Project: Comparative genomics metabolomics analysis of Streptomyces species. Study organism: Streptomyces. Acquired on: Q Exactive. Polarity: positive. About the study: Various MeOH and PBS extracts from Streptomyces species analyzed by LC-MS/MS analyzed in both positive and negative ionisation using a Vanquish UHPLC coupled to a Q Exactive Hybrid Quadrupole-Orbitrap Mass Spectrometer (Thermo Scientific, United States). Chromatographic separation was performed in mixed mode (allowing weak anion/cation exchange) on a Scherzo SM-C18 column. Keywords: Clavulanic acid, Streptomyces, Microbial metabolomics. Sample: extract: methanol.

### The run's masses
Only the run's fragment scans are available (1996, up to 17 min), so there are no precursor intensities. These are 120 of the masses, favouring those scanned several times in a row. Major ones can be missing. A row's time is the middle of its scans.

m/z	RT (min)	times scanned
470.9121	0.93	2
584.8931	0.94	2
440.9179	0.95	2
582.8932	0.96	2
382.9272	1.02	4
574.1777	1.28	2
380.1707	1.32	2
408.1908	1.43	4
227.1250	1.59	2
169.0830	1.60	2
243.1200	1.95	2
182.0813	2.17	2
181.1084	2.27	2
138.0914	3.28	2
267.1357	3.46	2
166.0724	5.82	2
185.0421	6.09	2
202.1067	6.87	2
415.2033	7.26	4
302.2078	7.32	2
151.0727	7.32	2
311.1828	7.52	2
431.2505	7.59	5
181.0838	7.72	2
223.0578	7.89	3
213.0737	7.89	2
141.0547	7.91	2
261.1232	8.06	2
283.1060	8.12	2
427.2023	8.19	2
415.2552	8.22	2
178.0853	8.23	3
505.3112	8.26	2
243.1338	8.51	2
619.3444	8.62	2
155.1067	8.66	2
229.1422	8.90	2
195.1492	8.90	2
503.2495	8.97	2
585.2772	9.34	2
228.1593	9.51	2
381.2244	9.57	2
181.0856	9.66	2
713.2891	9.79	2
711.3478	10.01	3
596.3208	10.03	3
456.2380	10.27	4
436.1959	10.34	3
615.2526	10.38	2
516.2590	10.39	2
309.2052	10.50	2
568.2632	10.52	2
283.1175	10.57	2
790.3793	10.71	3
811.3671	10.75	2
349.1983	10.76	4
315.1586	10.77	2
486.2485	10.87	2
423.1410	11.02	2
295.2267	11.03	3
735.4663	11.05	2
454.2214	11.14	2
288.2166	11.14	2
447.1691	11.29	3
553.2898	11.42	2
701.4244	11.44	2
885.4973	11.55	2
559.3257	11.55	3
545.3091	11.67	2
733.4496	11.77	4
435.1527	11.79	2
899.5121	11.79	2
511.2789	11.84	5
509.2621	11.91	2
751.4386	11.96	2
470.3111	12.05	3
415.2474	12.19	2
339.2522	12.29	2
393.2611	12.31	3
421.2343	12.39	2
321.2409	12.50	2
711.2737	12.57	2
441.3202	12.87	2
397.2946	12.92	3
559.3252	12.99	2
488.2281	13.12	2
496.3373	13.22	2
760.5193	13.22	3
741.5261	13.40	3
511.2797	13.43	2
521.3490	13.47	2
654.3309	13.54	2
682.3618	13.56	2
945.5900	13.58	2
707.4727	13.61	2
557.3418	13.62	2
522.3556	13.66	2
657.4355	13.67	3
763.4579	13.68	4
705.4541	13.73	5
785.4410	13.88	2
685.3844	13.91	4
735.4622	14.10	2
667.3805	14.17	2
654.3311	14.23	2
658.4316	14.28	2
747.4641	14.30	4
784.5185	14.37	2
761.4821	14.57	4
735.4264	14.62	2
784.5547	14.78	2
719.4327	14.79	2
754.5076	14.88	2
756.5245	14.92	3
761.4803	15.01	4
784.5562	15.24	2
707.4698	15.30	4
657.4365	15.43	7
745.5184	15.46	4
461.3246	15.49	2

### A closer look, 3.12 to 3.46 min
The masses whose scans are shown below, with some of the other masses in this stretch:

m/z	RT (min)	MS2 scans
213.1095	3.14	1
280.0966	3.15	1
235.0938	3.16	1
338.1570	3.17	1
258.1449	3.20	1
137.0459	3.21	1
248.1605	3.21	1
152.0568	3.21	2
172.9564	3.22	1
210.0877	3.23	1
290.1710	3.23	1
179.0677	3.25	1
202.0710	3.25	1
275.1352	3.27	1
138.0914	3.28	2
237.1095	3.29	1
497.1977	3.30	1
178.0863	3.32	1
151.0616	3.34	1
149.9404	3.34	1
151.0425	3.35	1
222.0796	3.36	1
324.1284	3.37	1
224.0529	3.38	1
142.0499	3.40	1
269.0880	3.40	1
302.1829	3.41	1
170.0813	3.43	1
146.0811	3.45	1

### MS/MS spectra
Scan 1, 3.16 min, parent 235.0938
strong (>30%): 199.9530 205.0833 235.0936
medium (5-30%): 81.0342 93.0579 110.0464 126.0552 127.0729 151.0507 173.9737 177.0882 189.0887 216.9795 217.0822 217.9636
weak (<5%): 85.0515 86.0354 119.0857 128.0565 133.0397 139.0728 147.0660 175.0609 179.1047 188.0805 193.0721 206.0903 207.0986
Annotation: Losses from the precursor: CH2O to 205.0833, CH2O2 to 189.0887. Small ions: 126.0552 C6H8NO2+, 81.0342 C5H5O+. Formula: undetermined. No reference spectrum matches.

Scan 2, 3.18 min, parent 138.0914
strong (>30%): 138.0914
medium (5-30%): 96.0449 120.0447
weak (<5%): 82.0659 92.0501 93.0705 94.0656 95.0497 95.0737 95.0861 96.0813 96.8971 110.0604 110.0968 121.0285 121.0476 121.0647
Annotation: Ion formula C8H12NO+; adduct and structure open. (p = 0.97).
Peaks: 82.0659: C5H8N+ (C3H4O lost); 92.0501: C6H6N+ (C2H6O lost); 93.0705: C7H9+ (CH3NO lost); 94.0656: C6H8N+ (C2H4O lost); 95.0497: C6H7O+ (C2H5N lost); 95.0861: C7H11+ (HNCO lost); 96.0449: C5H6NO+ (C3H6 lost); 96.0813: C6H10N+ (C2H2O lost); 110.0604: C6H8NO+ (C2H4 lost); 110.0968: C7H12N+ (CO lost); 121.0647: C8H9O+ (NH3 lost); 138.0914: precursor

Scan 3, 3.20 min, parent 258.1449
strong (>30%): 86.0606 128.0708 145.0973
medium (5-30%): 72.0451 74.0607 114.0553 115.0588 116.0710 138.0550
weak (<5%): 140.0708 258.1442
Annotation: Ion C11H20N3O4+, likely [M+H]+ of C11H19N3O4; structure open. (p = 0.84). Class: Carboxylic acids and derivatives.
Peaks: 72.0451: C3H6NO+; 74.0607: C3H8NO+; 86.0606: C4H8NO+; 114.0553: C5H8NO2+; 116.0710: C5H10NO2+; 128.0708: C6H10NO2+; 138.0550: C7H8NO2+; 145.0973: C6H13N2O2+; 258.1442: precursor

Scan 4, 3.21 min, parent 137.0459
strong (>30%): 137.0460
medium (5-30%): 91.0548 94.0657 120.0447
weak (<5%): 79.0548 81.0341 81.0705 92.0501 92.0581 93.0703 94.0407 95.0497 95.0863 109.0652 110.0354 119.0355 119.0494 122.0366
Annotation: Ion C5H5N4O+, likely [M+H]+ of C5H4N4O; structure open.

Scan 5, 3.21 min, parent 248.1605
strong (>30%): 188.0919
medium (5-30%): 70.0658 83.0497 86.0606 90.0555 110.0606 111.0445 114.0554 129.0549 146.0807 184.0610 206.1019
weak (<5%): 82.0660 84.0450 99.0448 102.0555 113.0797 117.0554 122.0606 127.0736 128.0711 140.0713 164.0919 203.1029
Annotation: Tentative composition C10H22N3O4+. (p = 0.57). Class: Carboxylic acids and derivatives.
Peaks: 70.0658: C4H8N+; 83.0497: C5H7O+; 86.0606: C4H8NO+; 90.0555: C3H8NO2+; 99.0448: C5H7O2+; 102.0555: C4H8NO2+; 110.0606: C6H8NO+; 111.0445: C6H7O2+; 114.0554: C5H8NO2+; 117.0554: C5H9O3+; 129.0549: C6H9O3+; 146.0807: C6H12NO3+; 164.0919: C6H14NO4+ (C4H8N2 lost); 188.0919: C8H14NO4+ (C2H8N2 lost)

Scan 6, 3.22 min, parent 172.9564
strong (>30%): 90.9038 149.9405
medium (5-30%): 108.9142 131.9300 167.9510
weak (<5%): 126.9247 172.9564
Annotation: Likely inorganic or metal-containing ion. (p = 0.80)

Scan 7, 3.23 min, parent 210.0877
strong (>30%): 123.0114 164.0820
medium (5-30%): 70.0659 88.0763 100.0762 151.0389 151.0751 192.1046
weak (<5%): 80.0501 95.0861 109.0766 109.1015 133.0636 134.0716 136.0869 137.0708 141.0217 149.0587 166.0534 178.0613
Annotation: Losses from the precursor: CH2O2 to 164.0820. Small ions: 151.0389 C8H7O3+, 100.0762 C5H10NO+, 88.0763 C4H10NO+. Formula: undetermined. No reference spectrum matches.

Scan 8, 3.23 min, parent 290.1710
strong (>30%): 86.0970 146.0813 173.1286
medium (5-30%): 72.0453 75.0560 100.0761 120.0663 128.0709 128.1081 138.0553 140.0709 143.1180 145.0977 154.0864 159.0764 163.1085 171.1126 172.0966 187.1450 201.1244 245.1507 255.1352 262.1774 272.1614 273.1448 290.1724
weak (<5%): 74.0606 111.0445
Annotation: Ion C12H24N3O5+, likely [M+H]+ of C12H23N3O5; structure open. (p = 0.99).
Peaks: 72.0453: C3H6NO+; 74.0606: C3H8NO+; 75.0560: C2H7N2O+; 86.0970: C5H12N+; 100.0761: C5H10NO+; 111.0445: C6H7O2+; 120.0663: C4H10NO3+; 128.0709: C6H10NO2+; 128.1081: C7H14NO+; 138.0553: C7H8NO2+; 140.0709: C7H10NO2+; 143.1180: C7H15N2O+; 145.0977: C6H13N2O2+; 146.0813: C6H12NO3+; 154.0864: C8H12NO2+; 159.0764: C6H11N2O3+; 163.1085: C6H15N2O3+; 171.1126: C8H15N2O2+; 172.0966: C8H14NO3+; 173.1286: C8H17N2O2+; 187.1450: C9H19N2O2+; 201.1244: C9H17N2O3+ (C3H7NO2 lost); 245.1507: C11H21N2O4+ (CH3NO lost); 255.1352: C12H19N2O4+ (H2O + NH3 lost); 262.1774: C11H24N3O4+ (CO lost); 272.1614: C12H22N3O4+ (H2O lost); 273.1448: C12H21N2O5+ (NH3 lost); 290.1724: precursor

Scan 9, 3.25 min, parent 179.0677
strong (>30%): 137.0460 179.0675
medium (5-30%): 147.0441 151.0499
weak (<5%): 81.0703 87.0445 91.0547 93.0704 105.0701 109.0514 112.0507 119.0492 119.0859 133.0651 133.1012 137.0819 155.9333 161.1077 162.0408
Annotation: Tentative composition C6H7N6O+. (p = 0.81).
Peaks: 112.0507: C4H6N3O+ (C2HN3 lost); 137.0460: C5H5N4O+ (CH2N2 lost); 151.0499: C5H5N5O+•; 179.0675: precursor

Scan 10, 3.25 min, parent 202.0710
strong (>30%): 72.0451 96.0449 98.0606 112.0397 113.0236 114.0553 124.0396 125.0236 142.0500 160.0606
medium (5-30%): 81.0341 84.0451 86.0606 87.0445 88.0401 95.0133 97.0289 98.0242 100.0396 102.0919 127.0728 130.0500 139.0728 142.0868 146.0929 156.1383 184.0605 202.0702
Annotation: Ion formula C8H12NO5+; adduct and structure open. (p = 1.00).
Possible structures (probability): 0.29 CC(=O)NC1C(=O)OC(CO)C(O)C1O as [M+H-H2O]+; 0.12 CC(=O)NC1=CC(O)C(CO)OC1=O as [M+H]+; 0.05 CC(=O)NC1C2OCC(O2)C2OC12O as [M+H]+; 0.54 not listed
Peaks: 72.0451: C3H6NO+; 81.0341: C5H5O+; 84.0451: C4H6NO+; 86.0606: C4H8NO+; 87.0445: C4H7O2+; 88.0401: C3H6NO2+; 95.0133: C5H3O2+; 96.0449: C5H6NO+; 97.0289: C5H5O2+; 98.0242: C4H4NO2+; 98.0606: C5H8NO+; 100.0396: C4H6NO2+; 102.0919: C5H12NO+ (C3O4 lost); 112.0397: C5H6NO2+ (C3H6O3 lost); 113.0236: C5H5O3+ (C3H7NO2 lost); 114.0553: C5H8NO2+ (C3H4O3 lost); 124.0396: C6H6NO2+ (C2H6O3 lost); 125.0236: C6H5O3+ (C2H7NO2 lost); 130.0500: C5H8NO3+ (C3H4O2 lost); 142.0500: C6H8NO3+ (C2H4O2 lost); 160.0606: C6H10NO4+ (C2H2O lost); 184.0605: C8H10NO4+ (H2O lost); 202.0702: precursor

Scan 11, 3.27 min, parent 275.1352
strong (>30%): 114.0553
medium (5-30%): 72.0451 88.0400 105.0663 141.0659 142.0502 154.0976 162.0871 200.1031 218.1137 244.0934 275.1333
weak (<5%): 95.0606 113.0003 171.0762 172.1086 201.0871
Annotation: Ion C10H19N4O5+, likely [M+H]+ of C10H18N4O5; structure open. (p = 0.99).
Peaks: 72.0451: C3H6NO+; 88.0400: C3H6NO2+; 105.0663: C3H9N2O2+; 114.0553: C5H8NO2+; 141.0659: C6H9N2O2+; 142.0502: C6H8NO3+; 154.0976: C7H12N3O+; 162.0871: C5H12N3O3+; 200.1031: C8H14N3O3+ (C2H5NO2 lost); 201.0871: C8H13N2O4+ (C2H6N2O lost); 218.1137: C8H16N3O4+ (C2H3NO lost); 244.0934: C9H14N3O5+ (CH5N lost); 275.1333: precursor

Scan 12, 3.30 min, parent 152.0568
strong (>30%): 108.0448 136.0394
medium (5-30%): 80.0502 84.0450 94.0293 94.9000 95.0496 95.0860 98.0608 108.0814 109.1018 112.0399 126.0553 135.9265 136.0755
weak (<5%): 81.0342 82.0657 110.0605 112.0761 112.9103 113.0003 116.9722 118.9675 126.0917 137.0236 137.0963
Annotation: Tentative composition C5H6N5O+. A better scan would help confirm this. Much of the strong signal is not assigned to this ion.

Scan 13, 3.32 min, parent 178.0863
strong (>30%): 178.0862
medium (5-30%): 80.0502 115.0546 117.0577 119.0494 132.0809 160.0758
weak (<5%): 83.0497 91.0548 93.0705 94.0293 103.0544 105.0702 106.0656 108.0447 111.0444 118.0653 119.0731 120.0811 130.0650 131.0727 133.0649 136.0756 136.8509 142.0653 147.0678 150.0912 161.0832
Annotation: Ion C10H12NO2+, likely [M+H]+ of C10H11NO2; structure open. (p = 0.84).
Possible structures for C10H11NO2 [M+H]+ (probability): 0.44 5-[2H-Pyrrol-4-(3H)-ylidenemethyl]-2-furanmethanol, OCc1ccc(C=C2C=NCC2)o1; 0.06 5-(1H-pyrrol-3-yl)hexa-2,4-dienoic acid, CC(=CC=CC(=O)O)c1cc[nH]c1; 0.05 2-(hydroxymethyl)-3-(1H-pyrrol-2-yl)cyclopent-2-en-1-one, O=C1CCC(c2ccc[nH]2)=C1CO; 0.04 [5-(furan-2-ylmethyl)-1H-pyrrol-2-yl]methanol, OCc1ccc(Cc2ccco2)[nH]1; 0.04 3-oxabicyclo[3.1.0]hexan-1-yl(1H-pyrrol-2-yl)methanone, O=C(c1ccc[nH]1)C12COCC1C2; 0.37 not listed
Peaks: 80.0502: C5H6N+ (C5H6O2 lost); 83.0497: C5H7O+ (C5H5NO lost); 91.0548: C7H7+ (C3H5NO2 lost); 93.0705: C7H9+ (C3H3NO2 lost); 94.0293: C5H4NO+ (C5H8O lost); 103.0544: C8H7+ (C2H5NO2 lost); 105.0702: C8H9+ (C2H3NO2 lost); 106.0656: C7H8N+ (C3H4O2 lost); 108.0447: C6H6NO+ (C4H6O lost); 111.0444: C6H7O2+ (C4H5N lost); 115.0546: C9H7+ (CH5NO2 lost); 117.0577: C8H7N+•; 118.0653: C8H8N+ (C2H4O2 lost); 119.0494: C8H7O+ (C2H5NO lost); 120.0811: C8H10N+ (C2H2O2 lost); 130.0650: C9H8N+ (CH4O2 lost); 132.0809: C9H10N+ (CH2O2 lost); 133.0649: C9H9O+ (CH3NO lost); 136.0756: C8H10NO+ (C2H2O lost); 142.0653: C10H8N+ (2 H2O lost); 147.0678: C9H9NO+•; 150.0912: C9H12NO+ (CO lost); 160.0758: C10H10NO+ (H2O lost); 161.0832: C10H11NO+•; 178.0862: precursor

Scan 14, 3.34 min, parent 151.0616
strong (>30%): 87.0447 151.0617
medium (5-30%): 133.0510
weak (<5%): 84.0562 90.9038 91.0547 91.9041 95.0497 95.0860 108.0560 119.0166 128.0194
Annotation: Tentative composition C6H7N4O+. A better scan would help confirm this.

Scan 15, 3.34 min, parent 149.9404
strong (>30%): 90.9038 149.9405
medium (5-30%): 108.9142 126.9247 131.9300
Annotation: Likely inorganic or metal-containing ion. (p = 0.80)

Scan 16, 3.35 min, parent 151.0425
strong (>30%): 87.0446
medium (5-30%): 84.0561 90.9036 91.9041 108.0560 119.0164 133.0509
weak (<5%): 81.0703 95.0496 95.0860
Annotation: Tentative composition C5H11O3S+. (p = 0.63).
Peaks: 87.0446: C4H7O2+ (CH4OS lost); 119.0164: C4H7O2S+ (CH4O lost)

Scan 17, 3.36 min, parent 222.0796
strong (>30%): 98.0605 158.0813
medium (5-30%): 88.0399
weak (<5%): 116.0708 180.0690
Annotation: Ion C8H16NO4S+, likely [M+H]+ of C8H15NO4S; structure open. (p = 0.99). Class: Carboxylic acids and derivatives.
Peaks: 88.0399: C3H6NO2+; 98.0605: C5H8NO+; 116.0708: C5H10NO2+; 158.0813: C7H12NO3+ (CH4OS lost)

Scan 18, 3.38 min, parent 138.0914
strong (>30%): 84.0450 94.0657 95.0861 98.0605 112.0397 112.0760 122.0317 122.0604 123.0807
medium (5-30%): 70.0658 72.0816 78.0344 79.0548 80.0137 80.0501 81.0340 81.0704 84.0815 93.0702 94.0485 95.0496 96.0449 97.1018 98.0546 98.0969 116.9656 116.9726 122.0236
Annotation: Ion formula C8H12NO+; adduct and structure open. (p = 0.96).
Peaks: 70.0658: C4H8N+ (C4H4O lost); 72.0816: C4H10N+ (C4H2O lost); 78.0344: C5H4N+ (C3H8O lost); 79.0548: C6H7+ (C2H5NO lost); 80.0137: C4H2NO+ (C4H10 lost); 80.0501: C5H6N+ (C3H6O lost); 81.0340: C5H5O+ (C3H7N lost); 81.0704: C6H9+ (C2H3NO lost); 84.0450: C4H6NO+ (C4H6 lost); 84.0815: C5H10N+ (C3H2O lost); 93.0702: C7H9+ (CH3NO lost); 94.0657: C6H8N+ (C2H4O lost); 95.0496: C6H7O+ (C2H5N lost); 95.0861: C7H11+ (HNCO lost); 96.0449: C5H6NO+ (C3H6 lost); 98.0605: C5H8NO+ (C3H4 lost); 112.0760: C6H10NO+ (C2H2 lost); 122.0604: C7H8NO+ (CH4 lost)

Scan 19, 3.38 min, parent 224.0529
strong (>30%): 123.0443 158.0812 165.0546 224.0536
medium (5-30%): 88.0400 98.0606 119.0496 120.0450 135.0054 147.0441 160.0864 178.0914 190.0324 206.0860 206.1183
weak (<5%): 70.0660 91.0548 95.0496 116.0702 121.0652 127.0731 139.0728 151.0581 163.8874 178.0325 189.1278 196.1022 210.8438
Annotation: Ion formula C8H11NNaO5+; adduct and structure open. This ion alone may not settle the call.

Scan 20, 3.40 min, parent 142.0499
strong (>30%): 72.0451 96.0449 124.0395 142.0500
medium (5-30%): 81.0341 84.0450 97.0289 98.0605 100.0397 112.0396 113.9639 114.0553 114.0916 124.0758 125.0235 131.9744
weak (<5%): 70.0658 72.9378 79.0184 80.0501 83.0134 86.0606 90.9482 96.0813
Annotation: Ion formula C6H8NO3+; adduct and structure open. (p = 0.98).
Peaks: 72.0451: C3H6NO+ (C3H2O2 lost); 80.0501: C5H6N+ (CH2O3 lost); 81.0341: C5H5O+ (CH3NO2 lost); 83.0134: C4H3O2+ (C2H5NO lost); 84.0450: C4H6NO+ (C2H2O2 lost); 96.0449: C5H6NO+ (CH2O2 lost); 97.0289: C5H5O2+ (CH3NO lost); 98.0605: C5H8NO+ (CO2 lost); 100.0397: C4H6NO2+ (C2H2O lost); 112.0396: C5H6NO2+ (CH2O lost); 114.0553: C5H8NO2+ (CO lost); 124.0395: C6H6NO2+ (H2O lost); 125.0235: C6H5O3+ (NH3 lost); 142.0500: precursor

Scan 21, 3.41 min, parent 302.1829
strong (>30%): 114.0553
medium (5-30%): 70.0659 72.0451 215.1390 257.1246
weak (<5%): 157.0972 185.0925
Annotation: Losses from the precursor: C2H7N to 257.1246. Small ions: 114.0553 C5H8NO2+, 72.0451 C3H6NO+. Formula: undetermined. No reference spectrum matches.

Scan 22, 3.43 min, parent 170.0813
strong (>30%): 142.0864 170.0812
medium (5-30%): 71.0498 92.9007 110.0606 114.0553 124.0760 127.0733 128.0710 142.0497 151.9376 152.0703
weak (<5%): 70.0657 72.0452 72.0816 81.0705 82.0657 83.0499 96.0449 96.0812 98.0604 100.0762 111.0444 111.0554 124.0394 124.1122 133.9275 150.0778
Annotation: Ion formula C8H12NO3+; adduct and structure open. (p = 0.99).
Peaks: 70.0657: C4H8N+; 71.0498: C4H7O+ (C4H5NO2 lost); 72.0452: C3H6NO+ (C5H6O2 lost); 72.0816: C4H10N+ (C4H2O3 lost); 81.0705: C6H9+ (C2H3NO3 lost); 82.0657: C5H8N+ (C3H4O3 lost); 83.0499: C5H7O+ (C3H5NO2 lost); 96.0449: C5H6NO+ (C3H6O2 lost); 96.0812: C6H10N+ (C2H2O3 lost); 98.0604: C5H8NO+ (C3H4O2 lost); 100.0762: C5H10NO+ (C3H2O2 lost); 110.0606: C6H8NO+ (C2H4O2 lost); 111.0444: C6H7O2+ (C2H5NO lost); 114.0553: C5H8NO2+ (C3H4O lost); 124.0394: C6H6NO2+ (C2H6O lost); 124.0760: C7H10NO+ (CH2O2 lost); 128.0710: C6H10NO2+ (C2H2O lost); 142.0497: C6H8NO3+ (C2H4 lost); 142.0864: C7H12NO2+ (CO lost); 152.0703: C8H10NO2+ (H2O lost); 170.0812: precursor

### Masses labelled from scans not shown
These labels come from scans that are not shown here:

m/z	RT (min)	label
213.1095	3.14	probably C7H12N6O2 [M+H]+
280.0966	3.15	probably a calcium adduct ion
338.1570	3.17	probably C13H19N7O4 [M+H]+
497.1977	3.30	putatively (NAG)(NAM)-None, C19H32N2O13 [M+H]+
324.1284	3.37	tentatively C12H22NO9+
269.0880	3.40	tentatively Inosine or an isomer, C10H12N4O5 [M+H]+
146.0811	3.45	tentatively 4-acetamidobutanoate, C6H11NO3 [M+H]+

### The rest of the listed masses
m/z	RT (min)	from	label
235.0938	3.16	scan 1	unknown
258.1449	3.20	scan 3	probably C11H19N3O4 [M+H]+
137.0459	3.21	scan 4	probably C5H4N4O [M+H]+
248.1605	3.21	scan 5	tentatively C10H22N3O4+
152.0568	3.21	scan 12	tentatively C5H6N5O+ (the spectrum may be mixed)
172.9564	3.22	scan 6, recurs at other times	probably an inorganic or metal-containing ion (perhaps background, or a peak's tail)
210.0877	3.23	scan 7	unknown
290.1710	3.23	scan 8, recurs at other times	probably C12H23N3O5 [M+H]+ (perhaps background, or a peak's tail)
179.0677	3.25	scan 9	tentatively C6H7N6O+
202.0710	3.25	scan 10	C8H12NO5+
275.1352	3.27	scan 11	probably C10H18N4O5 [M+H]+
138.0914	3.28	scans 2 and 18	C8H12NO+
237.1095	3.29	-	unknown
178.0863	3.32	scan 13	probably C10H11NO2 [M+H]+
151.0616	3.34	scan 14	tentatively C6H7N4O+
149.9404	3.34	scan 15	probably an inorganic or metal-containing ion
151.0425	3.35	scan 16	tentatively C5H11O3S+
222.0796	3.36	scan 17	probably C8H15NO4S [M+H]+
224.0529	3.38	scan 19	probably C8H11NNaO5+
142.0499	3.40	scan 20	C6H8NO3+
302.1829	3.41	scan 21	unknown
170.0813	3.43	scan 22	C8H12NO3+